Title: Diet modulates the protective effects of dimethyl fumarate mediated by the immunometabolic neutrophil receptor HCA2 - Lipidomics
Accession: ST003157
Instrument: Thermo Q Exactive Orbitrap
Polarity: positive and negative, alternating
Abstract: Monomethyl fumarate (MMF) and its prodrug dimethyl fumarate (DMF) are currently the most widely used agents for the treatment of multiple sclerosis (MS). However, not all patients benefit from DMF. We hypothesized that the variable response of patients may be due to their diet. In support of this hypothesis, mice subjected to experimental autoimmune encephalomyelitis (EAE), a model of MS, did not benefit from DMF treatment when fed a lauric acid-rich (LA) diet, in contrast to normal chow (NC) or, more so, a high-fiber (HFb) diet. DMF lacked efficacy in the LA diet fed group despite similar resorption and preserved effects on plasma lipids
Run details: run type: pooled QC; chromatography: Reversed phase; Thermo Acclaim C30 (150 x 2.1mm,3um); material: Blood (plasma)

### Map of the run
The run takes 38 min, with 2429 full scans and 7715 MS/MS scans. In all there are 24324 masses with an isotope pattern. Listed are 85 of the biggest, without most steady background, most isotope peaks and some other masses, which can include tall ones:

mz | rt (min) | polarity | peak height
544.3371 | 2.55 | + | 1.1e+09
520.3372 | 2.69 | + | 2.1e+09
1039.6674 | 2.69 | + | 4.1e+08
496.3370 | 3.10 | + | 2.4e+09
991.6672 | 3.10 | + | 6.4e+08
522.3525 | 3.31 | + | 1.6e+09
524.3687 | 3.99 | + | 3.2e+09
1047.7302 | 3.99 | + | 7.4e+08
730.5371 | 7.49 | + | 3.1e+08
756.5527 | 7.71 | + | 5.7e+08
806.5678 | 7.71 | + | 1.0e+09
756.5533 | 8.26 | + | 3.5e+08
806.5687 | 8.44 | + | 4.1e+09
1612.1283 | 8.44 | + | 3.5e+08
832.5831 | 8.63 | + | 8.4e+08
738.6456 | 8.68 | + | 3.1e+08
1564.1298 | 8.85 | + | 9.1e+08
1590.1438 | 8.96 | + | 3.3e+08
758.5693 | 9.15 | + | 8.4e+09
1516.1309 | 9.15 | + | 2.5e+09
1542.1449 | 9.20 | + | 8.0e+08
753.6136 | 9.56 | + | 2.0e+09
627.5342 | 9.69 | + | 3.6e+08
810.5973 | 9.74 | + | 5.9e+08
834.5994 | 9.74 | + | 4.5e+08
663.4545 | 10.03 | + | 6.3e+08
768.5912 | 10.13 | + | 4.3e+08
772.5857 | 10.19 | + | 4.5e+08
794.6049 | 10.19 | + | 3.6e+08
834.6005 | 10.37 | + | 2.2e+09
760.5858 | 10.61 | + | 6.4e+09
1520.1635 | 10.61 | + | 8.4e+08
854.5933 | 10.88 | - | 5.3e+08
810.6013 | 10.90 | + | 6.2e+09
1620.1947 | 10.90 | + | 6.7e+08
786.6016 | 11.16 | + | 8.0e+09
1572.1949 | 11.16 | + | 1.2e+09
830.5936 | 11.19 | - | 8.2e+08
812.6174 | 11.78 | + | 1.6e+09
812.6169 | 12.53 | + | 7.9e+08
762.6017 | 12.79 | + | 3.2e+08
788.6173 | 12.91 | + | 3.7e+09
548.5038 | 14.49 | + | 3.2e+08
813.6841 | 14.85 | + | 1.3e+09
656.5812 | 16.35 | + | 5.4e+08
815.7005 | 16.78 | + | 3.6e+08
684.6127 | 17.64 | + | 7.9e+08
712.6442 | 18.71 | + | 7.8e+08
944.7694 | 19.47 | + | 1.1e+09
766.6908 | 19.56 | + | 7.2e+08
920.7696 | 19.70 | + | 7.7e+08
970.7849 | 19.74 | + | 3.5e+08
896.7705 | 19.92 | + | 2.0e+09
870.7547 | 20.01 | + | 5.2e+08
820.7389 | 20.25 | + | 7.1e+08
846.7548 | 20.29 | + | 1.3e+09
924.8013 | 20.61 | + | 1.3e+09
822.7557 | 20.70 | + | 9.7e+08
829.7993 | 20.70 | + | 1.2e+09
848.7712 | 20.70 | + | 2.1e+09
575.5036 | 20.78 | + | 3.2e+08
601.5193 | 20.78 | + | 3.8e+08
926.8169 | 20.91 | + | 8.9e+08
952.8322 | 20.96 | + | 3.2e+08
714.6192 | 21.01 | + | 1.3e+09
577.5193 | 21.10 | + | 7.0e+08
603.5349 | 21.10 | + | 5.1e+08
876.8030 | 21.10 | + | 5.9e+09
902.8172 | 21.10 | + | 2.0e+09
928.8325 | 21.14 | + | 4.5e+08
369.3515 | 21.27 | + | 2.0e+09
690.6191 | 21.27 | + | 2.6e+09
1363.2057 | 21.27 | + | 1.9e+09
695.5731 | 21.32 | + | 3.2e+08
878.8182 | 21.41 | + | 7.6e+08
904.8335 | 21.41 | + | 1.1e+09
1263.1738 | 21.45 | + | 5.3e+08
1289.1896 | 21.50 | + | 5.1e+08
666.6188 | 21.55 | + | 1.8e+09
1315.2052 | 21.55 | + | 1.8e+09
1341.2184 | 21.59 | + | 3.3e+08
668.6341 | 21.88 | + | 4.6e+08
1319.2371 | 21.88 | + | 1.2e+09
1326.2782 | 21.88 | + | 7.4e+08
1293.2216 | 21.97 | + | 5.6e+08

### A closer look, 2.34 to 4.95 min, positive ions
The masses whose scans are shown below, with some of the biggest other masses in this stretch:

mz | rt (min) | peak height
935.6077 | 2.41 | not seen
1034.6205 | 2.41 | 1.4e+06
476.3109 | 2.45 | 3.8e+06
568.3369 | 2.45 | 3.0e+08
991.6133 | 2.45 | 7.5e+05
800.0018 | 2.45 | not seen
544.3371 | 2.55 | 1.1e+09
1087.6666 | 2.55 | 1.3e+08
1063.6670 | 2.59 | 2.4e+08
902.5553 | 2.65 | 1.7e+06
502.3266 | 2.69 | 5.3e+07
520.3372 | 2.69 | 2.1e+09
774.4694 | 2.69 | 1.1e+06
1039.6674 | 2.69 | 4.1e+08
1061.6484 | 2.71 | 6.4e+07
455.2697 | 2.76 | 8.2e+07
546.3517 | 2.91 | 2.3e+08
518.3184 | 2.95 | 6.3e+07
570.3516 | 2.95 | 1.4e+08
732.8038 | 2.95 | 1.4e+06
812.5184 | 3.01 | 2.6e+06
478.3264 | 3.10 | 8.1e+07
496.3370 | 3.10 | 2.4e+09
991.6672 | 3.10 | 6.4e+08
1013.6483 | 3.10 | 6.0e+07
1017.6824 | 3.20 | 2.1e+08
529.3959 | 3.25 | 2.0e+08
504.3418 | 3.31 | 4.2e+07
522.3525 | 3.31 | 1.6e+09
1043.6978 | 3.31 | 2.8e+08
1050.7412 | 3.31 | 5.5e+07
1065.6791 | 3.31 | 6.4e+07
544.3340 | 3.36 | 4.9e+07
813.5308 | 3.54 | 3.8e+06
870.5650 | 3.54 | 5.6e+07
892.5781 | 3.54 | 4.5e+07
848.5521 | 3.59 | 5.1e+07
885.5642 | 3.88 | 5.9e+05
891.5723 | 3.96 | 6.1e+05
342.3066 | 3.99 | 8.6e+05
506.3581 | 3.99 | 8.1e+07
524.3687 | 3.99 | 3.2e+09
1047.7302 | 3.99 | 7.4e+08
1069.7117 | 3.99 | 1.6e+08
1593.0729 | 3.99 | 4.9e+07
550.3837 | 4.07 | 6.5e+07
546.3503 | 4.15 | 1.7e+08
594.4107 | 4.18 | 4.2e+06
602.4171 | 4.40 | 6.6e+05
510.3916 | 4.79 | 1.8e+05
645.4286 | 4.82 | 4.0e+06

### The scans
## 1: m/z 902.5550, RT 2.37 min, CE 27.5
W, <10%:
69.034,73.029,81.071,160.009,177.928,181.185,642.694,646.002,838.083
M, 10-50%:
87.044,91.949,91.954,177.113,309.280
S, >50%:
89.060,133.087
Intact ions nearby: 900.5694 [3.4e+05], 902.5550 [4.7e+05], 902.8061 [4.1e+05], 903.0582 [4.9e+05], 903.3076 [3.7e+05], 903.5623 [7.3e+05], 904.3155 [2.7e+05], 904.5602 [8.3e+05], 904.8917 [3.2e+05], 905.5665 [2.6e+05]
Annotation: Fragments with one fitting formula: 89.060 C4H9O2+, 87.044 C4H7O2+, 81.071 C6H9+, 73.029 C3H5O2+. Formula: undetermined. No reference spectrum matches.

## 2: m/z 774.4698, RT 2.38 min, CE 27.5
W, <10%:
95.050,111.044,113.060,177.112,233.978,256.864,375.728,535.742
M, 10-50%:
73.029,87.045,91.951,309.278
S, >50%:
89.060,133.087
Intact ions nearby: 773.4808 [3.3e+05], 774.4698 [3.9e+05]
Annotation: Fragments with one fitting formula: 89.060 C4H9O2+, 87.045 C4H7O2+, 73.029 C3H5O2+. Formula: undetermined. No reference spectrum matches.

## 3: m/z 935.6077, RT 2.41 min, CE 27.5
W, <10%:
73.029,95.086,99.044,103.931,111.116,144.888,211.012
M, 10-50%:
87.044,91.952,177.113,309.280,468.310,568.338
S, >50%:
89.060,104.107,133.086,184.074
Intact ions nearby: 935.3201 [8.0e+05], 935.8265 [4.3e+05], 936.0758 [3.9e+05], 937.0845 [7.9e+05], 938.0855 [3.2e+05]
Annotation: Likely the lipid LPC 14:0 (C22H46NO7P, [2M+H]+). This ion alone may not settle the call.

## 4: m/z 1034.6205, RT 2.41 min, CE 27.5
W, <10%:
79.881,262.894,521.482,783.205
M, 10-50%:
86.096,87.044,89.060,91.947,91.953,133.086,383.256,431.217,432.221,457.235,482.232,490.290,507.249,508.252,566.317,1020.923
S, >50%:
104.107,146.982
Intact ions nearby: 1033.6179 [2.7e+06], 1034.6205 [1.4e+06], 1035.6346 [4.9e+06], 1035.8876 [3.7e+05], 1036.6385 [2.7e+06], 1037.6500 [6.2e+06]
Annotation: Fragments with one fitting formula: 104.107 C5H14NO+, 89.060 C4H9O2+, 87.044 C4H7O2+, 86.096 C5H12N+. Formula: undetermined. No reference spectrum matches.

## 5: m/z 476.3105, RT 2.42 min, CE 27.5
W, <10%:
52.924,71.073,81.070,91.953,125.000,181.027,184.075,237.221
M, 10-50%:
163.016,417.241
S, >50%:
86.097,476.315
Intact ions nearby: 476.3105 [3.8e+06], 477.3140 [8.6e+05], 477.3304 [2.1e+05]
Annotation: Fragments with one fitting formula: 86.097 C5H12N+. Formula candidates: C22H48NNaO6P+ 0.21; C24H47NO6P+ 0.19. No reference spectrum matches.

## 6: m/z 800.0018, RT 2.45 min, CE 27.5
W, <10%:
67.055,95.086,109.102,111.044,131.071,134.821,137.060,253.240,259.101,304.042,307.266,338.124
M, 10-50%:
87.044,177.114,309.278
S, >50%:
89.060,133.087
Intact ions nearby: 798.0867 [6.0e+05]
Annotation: Fragments with one fitting formula: 109.102 C8H13+, 95.086 C7H11+, 89.060 C4H9O2+, 87.044 C4H7O2+. Formula: undetermined. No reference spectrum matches.

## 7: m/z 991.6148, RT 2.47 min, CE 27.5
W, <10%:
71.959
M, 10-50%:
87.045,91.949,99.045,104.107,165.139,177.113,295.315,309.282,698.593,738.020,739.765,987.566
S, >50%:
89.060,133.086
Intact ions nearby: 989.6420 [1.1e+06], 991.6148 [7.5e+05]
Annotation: Fragments with one fitting formula: 165.139 C10H17N2+, 104.107 C5H14NO+, 89.060 C4H9O2+, 87.045 C4H7O2+. Formula: undetermined. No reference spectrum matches.

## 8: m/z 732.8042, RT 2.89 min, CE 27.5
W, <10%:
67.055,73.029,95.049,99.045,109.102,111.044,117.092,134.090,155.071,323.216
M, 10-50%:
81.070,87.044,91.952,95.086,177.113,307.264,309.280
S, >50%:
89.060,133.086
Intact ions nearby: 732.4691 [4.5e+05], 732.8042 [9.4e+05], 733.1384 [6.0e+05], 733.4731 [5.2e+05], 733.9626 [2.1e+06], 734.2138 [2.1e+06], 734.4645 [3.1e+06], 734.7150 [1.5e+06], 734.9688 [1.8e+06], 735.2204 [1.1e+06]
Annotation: Fragments with one fitting formula: 95.086 C7H11+, 89.060 C4H9O2+, 87.044 C4H7O2+, 81.070 C6H9+, 67.055 C5H7+. Formula: undetermined. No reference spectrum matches. The spectrum may be mixed.

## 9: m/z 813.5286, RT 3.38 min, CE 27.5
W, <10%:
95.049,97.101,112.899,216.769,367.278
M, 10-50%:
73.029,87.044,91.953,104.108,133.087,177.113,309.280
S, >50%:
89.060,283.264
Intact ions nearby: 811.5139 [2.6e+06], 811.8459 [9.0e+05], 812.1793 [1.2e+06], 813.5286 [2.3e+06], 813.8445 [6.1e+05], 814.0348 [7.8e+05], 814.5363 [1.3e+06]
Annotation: Fragments with one fitting formula: 104.108 C5H14NO+, 97.101 C7H13+, 89.060 C4H9O2+, 87.044 C4H7O2+, 73.029 C3H5O2+. Formula: undetermined. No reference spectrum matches.

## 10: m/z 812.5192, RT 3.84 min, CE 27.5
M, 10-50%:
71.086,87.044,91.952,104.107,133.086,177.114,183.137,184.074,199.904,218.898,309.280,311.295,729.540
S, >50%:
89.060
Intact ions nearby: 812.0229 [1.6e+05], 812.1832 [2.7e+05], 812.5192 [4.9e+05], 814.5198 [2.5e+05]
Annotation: Fragments with one fitting formula: 104.107 C5H14NO+, 89.060 C4H9O2+, 87.044 C4H7O2+, 71.086 C5H11+. Formula: undetermined. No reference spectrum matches.

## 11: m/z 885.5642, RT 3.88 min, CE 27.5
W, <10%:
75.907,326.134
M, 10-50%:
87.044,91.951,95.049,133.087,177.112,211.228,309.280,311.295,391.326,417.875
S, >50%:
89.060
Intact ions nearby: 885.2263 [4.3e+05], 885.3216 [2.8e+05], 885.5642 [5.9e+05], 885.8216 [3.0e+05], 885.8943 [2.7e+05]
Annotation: Fragments with one fitting formula: 89.060 C4H9O2+, 87.044 C4H7O2+. Formula: undetermined. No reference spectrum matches. The spectrum may be mixed.

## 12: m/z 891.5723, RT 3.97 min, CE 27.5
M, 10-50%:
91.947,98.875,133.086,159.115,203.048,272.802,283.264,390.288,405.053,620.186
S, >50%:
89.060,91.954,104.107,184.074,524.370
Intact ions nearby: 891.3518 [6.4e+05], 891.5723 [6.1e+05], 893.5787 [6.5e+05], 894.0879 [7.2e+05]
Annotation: Fragments with one fitting formula: 104.107 C5H14NO+, 89.060 C4H9O2+. Formula: undetermined. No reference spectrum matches. The spectrum may be mixed.

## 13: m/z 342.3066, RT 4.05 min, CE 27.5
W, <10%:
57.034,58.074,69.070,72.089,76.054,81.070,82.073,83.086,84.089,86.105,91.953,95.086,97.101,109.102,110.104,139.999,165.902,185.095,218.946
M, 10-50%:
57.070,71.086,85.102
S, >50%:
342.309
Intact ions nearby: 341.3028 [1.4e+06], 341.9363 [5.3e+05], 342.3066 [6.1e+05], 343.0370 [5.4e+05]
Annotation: A weak lead: MG 18:0, C21H42O4, [M+H-H2O]+. The selected precursor is its M+1 isotope peak.

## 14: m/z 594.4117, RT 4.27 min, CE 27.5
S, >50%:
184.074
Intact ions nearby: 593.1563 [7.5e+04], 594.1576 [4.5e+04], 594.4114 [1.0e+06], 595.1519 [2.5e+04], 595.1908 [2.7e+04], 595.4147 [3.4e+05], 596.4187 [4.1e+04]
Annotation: C30H61NO8P+; most likely C30H60NO8P as [M+H]+. No structure assigned. Class: Glycerophospholipids.

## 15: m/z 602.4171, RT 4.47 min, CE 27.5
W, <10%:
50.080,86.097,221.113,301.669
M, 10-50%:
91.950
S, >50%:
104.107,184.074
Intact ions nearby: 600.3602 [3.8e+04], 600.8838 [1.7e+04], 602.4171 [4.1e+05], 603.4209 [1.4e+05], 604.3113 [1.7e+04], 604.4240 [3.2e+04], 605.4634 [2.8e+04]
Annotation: Level 3: LPC 24:3 | C32H60NO7P | [M+H]+.

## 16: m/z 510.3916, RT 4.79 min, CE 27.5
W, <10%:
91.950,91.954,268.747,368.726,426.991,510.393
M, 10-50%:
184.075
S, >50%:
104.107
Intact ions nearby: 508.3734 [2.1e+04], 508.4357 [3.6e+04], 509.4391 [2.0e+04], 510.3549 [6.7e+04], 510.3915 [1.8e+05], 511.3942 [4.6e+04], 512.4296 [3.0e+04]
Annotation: Assigned ions: 184.075 C5H15NO4P+, 104.107 C5H14NO+. C26H57NO6P+; most likely C26H56NO6P as [M+H]+. No structure assigned. Class: Glycerophospholipids.

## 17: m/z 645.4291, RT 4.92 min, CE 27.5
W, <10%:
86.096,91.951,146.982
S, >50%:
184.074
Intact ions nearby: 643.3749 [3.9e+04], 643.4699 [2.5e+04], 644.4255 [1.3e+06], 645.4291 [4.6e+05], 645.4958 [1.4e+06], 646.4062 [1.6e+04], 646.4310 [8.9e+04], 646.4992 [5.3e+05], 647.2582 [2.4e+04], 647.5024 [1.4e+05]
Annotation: Composition C32H64NNaO8P+; not identified further. Class: Glycerophospholipids. The selected precursor is its M+1 isotope peak. The spectrum may be mixed.

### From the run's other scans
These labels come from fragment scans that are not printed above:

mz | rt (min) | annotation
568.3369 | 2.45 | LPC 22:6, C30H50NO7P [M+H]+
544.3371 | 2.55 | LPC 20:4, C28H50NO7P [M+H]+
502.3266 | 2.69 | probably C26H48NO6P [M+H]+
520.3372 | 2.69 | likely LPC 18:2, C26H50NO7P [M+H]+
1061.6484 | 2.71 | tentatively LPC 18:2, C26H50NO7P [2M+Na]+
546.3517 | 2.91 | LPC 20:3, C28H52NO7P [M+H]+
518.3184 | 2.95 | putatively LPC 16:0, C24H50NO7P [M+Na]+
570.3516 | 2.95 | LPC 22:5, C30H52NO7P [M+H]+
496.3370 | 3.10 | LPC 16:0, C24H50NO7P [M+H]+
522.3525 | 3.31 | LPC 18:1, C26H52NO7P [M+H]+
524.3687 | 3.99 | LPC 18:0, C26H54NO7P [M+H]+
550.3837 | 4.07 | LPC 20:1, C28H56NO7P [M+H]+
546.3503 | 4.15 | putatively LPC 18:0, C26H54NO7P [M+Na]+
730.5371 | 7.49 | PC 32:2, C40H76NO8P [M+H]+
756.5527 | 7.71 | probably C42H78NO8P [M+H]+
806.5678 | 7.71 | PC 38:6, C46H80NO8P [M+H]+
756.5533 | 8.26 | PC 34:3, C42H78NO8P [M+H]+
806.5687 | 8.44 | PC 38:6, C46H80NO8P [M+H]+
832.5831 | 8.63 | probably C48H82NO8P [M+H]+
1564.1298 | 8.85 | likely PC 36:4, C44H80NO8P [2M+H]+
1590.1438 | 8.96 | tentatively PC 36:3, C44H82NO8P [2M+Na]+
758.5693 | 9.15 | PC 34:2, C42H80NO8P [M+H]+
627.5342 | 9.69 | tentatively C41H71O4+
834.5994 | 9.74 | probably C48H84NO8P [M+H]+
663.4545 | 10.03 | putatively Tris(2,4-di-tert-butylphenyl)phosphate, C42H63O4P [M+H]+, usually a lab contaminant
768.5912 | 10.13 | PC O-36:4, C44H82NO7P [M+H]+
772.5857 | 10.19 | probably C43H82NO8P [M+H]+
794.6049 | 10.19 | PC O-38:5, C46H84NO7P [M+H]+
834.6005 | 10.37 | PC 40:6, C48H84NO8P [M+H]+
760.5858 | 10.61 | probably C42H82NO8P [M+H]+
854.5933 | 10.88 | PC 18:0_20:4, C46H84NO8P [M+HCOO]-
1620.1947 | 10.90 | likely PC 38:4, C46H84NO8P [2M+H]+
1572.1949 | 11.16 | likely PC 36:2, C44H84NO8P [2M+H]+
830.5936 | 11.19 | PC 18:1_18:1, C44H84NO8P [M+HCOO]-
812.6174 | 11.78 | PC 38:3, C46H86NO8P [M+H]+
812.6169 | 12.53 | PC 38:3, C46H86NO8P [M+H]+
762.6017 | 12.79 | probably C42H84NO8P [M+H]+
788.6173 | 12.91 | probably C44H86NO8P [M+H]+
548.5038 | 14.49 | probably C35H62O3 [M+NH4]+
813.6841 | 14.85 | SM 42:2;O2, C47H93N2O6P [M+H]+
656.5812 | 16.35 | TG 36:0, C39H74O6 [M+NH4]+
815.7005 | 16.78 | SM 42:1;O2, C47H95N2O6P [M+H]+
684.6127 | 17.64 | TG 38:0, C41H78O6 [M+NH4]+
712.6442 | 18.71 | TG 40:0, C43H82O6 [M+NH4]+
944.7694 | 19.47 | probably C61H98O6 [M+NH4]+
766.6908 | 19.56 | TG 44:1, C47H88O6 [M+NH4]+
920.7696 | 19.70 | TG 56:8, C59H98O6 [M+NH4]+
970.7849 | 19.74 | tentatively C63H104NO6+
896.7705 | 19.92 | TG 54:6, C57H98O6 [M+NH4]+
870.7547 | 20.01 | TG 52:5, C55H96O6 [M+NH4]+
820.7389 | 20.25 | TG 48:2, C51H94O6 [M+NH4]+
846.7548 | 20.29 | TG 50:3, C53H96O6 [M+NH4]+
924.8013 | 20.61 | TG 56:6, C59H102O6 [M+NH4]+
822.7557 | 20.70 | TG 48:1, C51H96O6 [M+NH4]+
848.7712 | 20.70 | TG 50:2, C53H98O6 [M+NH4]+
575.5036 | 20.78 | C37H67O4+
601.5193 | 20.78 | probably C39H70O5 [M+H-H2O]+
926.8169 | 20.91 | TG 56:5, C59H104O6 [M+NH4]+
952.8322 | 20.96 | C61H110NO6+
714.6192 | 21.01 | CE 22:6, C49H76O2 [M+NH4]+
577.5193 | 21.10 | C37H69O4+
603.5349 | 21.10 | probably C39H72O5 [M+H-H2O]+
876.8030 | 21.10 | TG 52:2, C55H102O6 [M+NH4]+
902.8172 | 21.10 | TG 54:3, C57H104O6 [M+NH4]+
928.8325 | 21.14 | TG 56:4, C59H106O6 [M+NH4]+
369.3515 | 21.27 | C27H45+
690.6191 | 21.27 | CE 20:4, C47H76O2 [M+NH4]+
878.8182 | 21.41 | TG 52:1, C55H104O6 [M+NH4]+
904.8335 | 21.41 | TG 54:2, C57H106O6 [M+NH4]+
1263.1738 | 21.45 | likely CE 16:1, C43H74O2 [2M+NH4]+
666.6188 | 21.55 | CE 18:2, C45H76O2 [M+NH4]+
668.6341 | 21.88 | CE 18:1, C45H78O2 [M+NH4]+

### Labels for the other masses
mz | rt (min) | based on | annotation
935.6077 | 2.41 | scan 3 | likely LPC 14:0, C22H46NO7P [2M+H]+ (not in the survey scan, so doubtful)
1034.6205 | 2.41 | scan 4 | unassigned
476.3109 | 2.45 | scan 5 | unassigned
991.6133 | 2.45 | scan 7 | unassigned
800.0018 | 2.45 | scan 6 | unassigned
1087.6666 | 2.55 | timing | probably [2M+H]+ of the molecule that gives 544.3371 (LPC 20:4)
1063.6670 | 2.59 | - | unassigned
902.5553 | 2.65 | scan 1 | unassigned
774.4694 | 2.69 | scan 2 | unassigned
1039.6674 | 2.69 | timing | probably [2M+H]+ of the molecule that gives 520.3372 (likely LPC 18:2)
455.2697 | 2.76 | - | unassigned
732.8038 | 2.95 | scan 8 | unassigned
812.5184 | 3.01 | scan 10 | unassigned
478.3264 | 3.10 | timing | probably [M+H-H2O]+ of the molecule that gives 496.3370 (LPC 16:0)
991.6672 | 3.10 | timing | probably [2M+H]+ of the molecule that gives 496.3370 (LPC 16:0)
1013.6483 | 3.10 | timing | probably [2M+Na]+ of the molecule that gives 496.3370 (LPC 16:0)
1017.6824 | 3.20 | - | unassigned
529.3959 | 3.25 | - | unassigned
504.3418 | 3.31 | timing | probably [M+H-H2O]+ of the molecule that gives 522.3525 (LPC 18:1)
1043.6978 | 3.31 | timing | probably [2M+H]+ of the molecule that gives 522.3525 (LPC 18:1)
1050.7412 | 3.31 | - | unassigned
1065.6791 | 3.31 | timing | probably [2M+Na]+ of the molecule that gives 522.3525 (LPC 18:1)
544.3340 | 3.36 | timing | probably [M+Na]+ of the molecule that gives 522.3525 (LPC 18:1)
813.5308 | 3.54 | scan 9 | unassigned
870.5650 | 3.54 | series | likely a PEG-type polymer or detergent, one of a series with steps of C2H4O
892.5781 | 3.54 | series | likely a PEG-type polymer or detergent, one of a series with steps of C2H4O
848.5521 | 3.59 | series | likely a PEG-type polymer or detergent, one of a series with steps of C2H4O
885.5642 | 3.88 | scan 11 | unassigned
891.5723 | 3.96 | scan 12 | unassigned
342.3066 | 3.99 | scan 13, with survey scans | probably an isotope peak of 341.3029
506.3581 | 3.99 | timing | probably [M+H-H2O]+ of the molecule that gives 524.3687 (LPC 18:0)
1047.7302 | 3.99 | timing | probably [2M+H]+ of the molecule that gives 524.3687 (LPC 18:0)
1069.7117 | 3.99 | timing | probably [2M+Na]+ of the molecule that gives 524.3687 (LPC 18:0)
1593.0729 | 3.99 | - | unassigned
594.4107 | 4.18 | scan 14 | probably C30H60NO8P [M+H]+
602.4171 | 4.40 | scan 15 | LPC 24:3, C32H60NO7P [M+H]+
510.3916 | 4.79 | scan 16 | probably C26H56NO6P [M+H]+
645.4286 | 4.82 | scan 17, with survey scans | probably an isotope peak of 644.4252
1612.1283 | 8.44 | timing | probably [2M+H]+ of the molecule that gives 806.5687 (PC 38:6)
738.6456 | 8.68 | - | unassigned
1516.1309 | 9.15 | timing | probably [2M+H]+ of the molecule that gives 758.5693 (PC 34:2)
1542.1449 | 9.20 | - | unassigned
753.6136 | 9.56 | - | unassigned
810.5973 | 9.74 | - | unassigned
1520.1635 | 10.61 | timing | probably [2M+H]+ of the molecule that gives 760.5858 (C42H82NO8P)
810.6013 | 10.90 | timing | probably [M+H]+ of the molecule that gives 1620.1947 (likely PC 38:4)
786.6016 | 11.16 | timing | probably [M+H]+ of the molecule that gives 1572.1949 (likely PC 36:2)
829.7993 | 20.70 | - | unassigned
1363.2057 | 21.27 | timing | probably [2M+NH4]+ of the molecule that gives 690.6191 (CE 20:4)
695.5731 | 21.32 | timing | probably [M+Na]+ of the molecule that gives 690.6191 (CE 20:4)
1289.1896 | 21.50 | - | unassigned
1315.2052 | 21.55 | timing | probably [2M+NH4]+ of the molecule that gives 666.6188 (CE 18:2)
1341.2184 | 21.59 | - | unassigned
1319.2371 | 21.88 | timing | probably [2M+NH4]+ of the molecule that gives 668.6341 (CE 18:1)
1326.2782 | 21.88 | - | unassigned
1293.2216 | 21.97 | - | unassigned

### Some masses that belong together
- At 2.55 min, 2 masses probably come from one molecule, LPC 20:4 (C28H50NO7P): 544.3371 [M+H]+ and 1087.6666 [2M+H]+.
- At 2.69 min, 2 masses probably come from one molecule, likely LPC 18:2 (C26H50NO7P): 520.3372 [M+H]+ and 1039.6674 [2M+H]+.
- At 3.10 min, 4 masses probably come from one molecule, LPC 16:0 (C24H50NO7P): 496.3370 [M+H]+, 478.3264 [M+H-H2O]+, 991.6672 [2M+H]+ and 1013.6483 [2M+Na]+.
- At 3.31 min, 5 masses probably come from one molecule, LPC 18:1 (C26H52NO7P): 522.3525 [M+H]+, 544.3340 [M+Na]+, 504.3418 [M+H-H2O]+, 1043.6978 [2M+H]+ and 1065.6791 [2M+Na]+.
- At 3.99 min, 4 masses probably come from one molecule, LPC 18:0 (C26H54NO7P): 524.3687 [M+H]+, 506.3581 [M+H-H2O]+, 1047.7302 [2M+H]+ and 1069.7117 [2M+Na]+.
- At 8.44 min, 2 masses probably come from one molecule, PC 38:6 (C46H80NO8P): 806.5687 [M+H]+ and 1612.1283 [2M+H]+.
- At 9.15 min, 2 masses probably come from one molecule, PC 34:2 (C42H80NO8P): 758.5693 [M+H]+ and 1516.1309 [2M+H]+.
- At 10.61 min, 2 masses probably come from one molecule, C42H82NO8P: 760.5858 [M+H]+ and 1520.1635 [2M+H]+.
- At 10.90 min, 2 masses probably come from one molecule, likely PC 38:4 (C46H84NO8P): 1620.1947 [2M+H]+ and 810.6013 [M+H]+.
- At 11.16 min, 2 masses probably come from one molecule, likely PC 36:2 (C44H84NO8P): 1572.1949 [2M+H]+ and 786.6016 [M+H]+.
- At 21.27 min, 3 masses probably come from one molecule, CE 20:4 (C47H76O2): 690.6191 [M+NH4]+, 695.5731 [M+Na]+ and 1363.2057 [2M+NH4]+.
- At 21.55 min, 2 masses probably come from one molecule, CE 18:2 (C45H76O2): 666.6188 [M+NH4]+ and 1315.2052 [2M+NH4]+.
- At 21.88 min, 2 masses probably come from one molecule, CE 18:1 (C45H78O2): 668.6341 [M+NH4]+ and 1319.2371 [2M+NH4]+.